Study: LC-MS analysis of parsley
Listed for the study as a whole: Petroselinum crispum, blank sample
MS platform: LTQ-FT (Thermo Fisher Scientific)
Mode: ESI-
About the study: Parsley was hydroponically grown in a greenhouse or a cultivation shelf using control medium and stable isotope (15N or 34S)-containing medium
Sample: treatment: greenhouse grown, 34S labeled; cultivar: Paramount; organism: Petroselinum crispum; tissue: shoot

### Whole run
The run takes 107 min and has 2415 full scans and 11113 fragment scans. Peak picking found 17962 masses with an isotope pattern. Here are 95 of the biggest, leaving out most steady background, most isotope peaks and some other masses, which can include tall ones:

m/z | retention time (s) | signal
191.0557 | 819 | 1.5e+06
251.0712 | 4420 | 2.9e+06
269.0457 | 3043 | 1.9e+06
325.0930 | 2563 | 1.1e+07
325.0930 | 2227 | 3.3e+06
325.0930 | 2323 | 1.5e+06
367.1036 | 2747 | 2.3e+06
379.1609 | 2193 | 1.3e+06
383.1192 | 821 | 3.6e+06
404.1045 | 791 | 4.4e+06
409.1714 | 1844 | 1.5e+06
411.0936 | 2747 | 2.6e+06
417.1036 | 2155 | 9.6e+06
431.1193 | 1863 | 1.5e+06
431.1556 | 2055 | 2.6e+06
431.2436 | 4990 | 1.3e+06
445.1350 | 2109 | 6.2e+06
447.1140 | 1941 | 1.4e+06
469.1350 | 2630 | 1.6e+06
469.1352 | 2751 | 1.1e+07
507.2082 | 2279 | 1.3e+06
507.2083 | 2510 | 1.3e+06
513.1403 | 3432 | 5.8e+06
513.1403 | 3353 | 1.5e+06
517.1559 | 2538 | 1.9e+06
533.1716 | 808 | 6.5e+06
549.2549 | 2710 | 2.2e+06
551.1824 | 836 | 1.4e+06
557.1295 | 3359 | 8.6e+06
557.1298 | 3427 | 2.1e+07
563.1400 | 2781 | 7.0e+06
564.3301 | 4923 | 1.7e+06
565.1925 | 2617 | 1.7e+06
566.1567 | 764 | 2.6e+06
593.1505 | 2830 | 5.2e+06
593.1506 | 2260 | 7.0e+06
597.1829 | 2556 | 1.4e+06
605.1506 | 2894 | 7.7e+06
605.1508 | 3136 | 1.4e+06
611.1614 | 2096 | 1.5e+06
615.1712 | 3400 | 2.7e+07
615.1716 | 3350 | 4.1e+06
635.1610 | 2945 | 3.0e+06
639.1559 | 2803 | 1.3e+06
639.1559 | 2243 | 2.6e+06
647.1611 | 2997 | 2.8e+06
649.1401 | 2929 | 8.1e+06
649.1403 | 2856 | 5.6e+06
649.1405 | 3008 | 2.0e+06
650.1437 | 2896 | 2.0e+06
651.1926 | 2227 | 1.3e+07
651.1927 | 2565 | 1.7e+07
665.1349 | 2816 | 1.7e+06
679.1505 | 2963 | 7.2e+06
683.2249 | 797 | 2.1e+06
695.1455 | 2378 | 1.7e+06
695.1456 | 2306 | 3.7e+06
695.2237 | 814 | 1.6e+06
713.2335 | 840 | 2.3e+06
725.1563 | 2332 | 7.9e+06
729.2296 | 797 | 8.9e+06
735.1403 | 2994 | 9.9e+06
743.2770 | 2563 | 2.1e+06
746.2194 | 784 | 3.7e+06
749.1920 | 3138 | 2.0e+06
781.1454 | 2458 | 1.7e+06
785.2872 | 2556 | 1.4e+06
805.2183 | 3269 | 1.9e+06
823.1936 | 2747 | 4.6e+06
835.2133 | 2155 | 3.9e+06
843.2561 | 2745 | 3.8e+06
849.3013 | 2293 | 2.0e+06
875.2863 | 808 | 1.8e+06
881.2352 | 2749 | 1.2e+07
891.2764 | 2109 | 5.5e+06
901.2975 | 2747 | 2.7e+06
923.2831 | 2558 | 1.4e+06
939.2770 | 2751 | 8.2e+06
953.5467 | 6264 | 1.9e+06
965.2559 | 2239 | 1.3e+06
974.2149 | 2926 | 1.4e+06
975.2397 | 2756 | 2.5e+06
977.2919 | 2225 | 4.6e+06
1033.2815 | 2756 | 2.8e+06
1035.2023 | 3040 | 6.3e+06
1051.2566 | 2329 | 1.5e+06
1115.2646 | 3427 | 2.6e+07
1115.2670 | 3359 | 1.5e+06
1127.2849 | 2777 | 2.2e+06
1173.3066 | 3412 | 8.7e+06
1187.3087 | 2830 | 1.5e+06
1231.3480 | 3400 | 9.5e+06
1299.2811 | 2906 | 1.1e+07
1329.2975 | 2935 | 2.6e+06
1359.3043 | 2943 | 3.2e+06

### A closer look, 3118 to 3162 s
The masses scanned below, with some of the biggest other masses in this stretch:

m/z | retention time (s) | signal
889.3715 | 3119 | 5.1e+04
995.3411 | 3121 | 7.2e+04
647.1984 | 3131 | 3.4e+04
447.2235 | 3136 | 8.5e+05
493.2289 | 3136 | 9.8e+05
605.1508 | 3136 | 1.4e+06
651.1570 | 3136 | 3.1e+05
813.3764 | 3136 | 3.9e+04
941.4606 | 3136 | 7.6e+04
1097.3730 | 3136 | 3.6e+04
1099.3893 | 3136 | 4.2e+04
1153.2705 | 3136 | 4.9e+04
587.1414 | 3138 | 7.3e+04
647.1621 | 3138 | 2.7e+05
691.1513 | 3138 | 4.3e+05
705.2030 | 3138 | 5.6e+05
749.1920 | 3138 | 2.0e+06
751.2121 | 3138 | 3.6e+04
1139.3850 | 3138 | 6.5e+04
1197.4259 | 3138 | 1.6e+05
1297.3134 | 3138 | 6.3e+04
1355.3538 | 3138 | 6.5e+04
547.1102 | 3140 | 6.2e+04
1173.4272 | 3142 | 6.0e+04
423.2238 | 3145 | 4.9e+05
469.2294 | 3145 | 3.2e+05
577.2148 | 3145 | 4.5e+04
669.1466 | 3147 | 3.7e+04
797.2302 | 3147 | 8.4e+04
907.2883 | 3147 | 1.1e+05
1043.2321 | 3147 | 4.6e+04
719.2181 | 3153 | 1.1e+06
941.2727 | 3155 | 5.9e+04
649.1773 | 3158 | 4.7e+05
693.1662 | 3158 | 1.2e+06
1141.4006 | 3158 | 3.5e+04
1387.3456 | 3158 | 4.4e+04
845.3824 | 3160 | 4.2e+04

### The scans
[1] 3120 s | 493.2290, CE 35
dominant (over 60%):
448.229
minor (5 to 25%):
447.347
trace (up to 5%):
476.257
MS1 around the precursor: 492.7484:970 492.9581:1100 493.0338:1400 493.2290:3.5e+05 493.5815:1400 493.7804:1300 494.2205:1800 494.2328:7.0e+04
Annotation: Ion formula probably C22H37O12-. This scan alone may not settle the call.

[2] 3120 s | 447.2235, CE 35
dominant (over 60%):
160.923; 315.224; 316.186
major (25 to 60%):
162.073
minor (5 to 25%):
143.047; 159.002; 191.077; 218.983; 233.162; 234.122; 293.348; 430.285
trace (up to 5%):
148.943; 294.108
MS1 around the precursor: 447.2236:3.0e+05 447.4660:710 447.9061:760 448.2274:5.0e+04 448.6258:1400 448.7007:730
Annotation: Ion formula probably C21H35O10-. Another ion of the same compound would help confirm this. Much of the strong signal is not assigned to this ion.

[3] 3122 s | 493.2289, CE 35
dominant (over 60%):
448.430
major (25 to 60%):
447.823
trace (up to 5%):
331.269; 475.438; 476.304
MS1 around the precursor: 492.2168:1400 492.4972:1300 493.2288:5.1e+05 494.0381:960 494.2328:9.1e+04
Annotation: Ion formula probably C22H37O12-. This scan alone may not settle the call. Much of the strong signal is not assigned to this ion.

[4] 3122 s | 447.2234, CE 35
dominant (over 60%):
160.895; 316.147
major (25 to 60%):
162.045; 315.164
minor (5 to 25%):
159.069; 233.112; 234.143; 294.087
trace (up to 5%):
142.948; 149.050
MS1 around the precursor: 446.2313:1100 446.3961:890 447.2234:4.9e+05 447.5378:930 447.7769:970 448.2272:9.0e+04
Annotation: Ion formula probably C21H35O10-. This scan alone may not settle the call. Much of the strong signal is not assigned to this ion.

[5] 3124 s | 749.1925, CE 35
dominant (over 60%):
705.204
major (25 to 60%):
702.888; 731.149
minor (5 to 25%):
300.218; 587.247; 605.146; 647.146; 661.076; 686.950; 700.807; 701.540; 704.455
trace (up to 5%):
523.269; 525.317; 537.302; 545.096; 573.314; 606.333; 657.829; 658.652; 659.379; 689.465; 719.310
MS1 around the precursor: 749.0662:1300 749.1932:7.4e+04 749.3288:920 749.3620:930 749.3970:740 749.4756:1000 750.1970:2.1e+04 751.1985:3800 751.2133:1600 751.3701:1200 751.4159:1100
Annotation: Assigned product ions: 705.204 C33H37O17-, 647.146 C26H31O19-. Ion formula probably C34H37O19-. Much of the strong signal is not assigned to this ion.

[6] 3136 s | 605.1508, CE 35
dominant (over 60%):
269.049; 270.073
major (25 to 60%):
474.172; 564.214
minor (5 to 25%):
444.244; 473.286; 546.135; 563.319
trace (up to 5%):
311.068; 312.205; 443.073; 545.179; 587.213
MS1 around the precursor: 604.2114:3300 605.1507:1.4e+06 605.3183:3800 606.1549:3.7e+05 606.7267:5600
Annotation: Ion formula probably C28H29O15-. This scan alone may not settle the call.

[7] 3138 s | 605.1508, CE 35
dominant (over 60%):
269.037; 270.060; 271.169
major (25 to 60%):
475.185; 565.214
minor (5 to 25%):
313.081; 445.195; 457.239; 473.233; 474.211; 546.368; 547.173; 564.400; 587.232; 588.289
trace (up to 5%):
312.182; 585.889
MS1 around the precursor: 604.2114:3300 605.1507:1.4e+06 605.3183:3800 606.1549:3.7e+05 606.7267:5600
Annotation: Ion formula probably C28H29O15-. This scan alone may not settle the call. Much of the strong signal is not assigned to this ion.

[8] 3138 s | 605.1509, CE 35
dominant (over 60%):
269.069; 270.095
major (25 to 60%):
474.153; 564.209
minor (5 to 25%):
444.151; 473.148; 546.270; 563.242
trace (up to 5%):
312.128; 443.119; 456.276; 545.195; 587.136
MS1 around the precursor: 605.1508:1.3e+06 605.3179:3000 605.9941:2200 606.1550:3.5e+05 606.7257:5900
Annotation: Ion formula probably C28H29O15-.

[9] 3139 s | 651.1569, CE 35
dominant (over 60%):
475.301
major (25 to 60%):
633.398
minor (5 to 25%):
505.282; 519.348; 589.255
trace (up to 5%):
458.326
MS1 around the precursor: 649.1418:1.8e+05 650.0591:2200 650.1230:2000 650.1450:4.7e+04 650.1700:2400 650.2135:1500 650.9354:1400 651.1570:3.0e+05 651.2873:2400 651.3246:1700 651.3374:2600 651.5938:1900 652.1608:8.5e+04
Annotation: Ion formula probably C29H31O17-. Another ion of the same compound would help confirm this. Much of the strong signal is not assigned to this ion.

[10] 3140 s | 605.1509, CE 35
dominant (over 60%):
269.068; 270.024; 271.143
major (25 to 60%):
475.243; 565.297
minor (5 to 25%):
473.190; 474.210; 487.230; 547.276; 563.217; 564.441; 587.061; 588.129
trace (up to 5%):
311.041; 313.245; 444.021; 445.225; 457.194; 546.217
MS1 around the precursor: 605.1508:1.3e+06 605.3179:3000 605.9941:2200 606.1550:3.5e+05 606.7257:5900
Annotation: Ion formula probably C28H29O15-. This scan alone may not settle the call. Much of the strong signal is not assigned to this ion.

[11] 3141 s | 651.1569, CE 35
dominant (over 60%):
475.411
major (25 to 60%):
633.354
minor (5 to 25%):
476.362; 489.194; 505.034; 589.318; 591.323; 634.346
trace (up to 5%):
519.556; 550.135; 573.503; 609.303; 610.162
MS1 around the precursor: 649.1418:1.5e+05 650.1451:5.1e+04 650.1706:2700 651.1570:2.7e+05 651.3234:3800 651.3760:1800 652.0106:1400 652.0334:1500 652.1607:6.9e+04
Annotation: Ion formula probably C29H31O17-. Another ion of the same compound would help confirm this. Much of the strong signal is not assigned to this ion.

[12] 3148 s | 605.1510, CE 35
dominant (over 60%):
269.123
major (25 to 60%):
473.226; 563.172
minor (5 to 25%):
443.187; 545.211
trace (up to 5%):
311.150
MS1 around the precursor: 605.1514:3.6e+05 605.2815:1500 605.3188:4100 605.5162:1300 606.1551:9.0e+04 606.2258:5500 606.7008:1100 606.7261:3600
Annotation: Ion formula probably C28H29O15-. This scan alone may not settle the call.

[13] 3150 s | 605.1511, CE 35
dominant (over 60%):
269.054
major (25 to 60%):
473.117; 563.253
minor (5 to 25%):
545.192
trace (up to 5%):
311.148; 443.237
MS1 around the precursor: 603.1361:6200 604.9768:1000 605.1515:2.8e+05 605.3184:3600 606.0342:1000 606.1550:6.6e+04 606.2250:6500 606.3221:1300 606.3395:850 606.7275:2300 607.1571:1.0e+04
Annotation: Ion formula probably C28H29O15-. This scan alone may not settle the call.

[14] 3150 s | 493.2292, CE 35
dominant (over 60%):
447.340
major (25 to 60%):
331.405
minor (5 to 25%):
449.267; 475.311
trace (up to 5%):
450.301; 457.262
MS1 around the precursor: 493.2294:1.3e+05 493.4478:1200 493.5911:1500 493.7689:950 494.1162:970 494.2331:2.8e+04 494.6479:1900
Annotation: Ion formula probably C22H37O12-. This scan alone may not settle the call. Much of the strong signal is not assigned to this ion.

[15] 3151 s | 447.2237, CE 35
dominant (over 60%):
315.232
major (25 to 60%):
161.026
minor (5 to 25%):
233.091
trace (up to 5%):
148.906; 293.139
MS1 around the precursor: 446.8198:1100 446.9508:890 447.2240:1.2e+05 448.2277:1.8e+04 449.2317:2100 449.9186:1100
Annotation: Ion formula probably C21H35O10-. Another ion of the same compound would help confirm this. Much of the strong signal is not assigned to this ion.

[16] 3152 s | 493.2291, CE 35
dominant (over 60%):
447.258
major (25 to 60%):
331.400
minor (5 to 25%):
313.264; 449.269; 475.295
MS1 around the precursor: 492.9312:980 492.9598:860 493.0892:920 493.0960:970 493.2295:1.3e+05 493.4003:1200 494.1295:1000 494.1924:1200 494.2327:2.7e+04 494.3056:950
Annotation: Ion formula probably C22H37O12-. This scan alone may not settle the call. Much of the strong signal is not assigned to this ion.

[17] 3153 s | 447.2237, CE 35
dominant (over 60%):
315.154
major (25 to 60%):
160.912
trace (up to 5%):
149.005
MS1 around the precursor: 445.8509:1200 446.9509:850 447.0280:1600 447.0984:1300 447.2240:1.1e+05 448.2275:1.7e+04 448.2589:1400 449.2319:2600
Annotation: Ion formula probably C21H35O10-. Another ion of the same compound would help confirm this. Much of the strong signal is not assigned to this ion.

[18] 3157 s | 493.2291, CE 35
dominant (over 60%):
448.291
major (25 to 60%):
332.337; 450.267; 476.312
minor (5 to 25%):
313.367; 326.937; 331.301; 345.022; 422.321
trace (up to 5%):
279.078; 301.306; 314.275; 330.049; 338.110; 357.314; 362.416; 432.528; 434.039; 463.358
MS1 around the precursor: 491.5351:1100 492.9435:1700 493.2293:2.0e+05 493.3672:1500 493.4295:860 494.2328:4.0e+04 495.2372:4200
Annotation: Ion formula probably C22H37O12-. Much of the strong signal is not assigned to this ion.

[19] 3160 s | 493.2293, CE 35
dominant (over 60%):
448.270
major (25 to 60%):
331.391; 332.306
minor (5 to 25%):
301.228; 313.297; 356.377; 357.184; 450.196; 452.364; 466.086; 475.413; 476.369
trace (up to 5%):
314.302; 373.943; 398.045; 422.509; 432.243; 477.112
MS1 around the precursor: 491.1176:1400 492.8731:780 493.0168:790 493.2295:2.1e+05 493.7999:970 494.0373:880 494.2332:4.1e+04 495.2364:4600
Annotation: Ion formula probably C22H37O12-. This scan alone may not settle the call. Much of the strong signal is not assigned to this ion.

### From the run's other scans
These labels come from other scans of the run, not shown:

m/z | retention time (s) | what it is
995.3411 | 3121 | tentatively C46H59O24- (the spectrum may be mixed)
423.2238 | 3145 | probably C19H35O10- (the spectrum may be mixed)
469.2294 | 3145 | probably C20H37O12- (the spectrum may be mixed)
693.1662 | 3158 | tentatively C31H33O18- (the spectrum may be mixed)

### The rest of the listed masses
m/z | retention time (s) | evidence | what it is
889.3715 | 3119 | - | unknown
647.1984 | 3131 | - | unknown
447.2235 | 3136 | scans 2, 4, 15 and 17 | tentatively C21H35O10- (the spectrum may be mixed)
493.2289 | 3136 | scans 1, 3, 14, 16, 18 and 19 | tentatively C22H37O12-
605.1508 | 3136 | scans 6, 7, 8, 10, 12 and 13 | tentatively C28H29O15-
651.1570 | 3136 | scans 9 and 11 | tentatively C29H31O17- (the spectrum may be mixed)
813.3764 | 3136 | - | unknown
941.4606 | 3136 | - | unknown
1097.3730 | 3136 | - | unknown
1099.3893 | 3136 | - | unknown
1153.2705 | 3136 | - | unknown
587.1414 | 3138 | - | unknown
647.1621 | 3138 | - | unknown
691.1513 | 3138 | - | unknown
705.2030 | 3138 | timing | probably an in-source fragment of the molecule that gives 749.1920 (tentatively C34H37O19-)
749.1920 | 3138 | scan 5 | tentatively C34H37O19- (the spectrum may be mixed)
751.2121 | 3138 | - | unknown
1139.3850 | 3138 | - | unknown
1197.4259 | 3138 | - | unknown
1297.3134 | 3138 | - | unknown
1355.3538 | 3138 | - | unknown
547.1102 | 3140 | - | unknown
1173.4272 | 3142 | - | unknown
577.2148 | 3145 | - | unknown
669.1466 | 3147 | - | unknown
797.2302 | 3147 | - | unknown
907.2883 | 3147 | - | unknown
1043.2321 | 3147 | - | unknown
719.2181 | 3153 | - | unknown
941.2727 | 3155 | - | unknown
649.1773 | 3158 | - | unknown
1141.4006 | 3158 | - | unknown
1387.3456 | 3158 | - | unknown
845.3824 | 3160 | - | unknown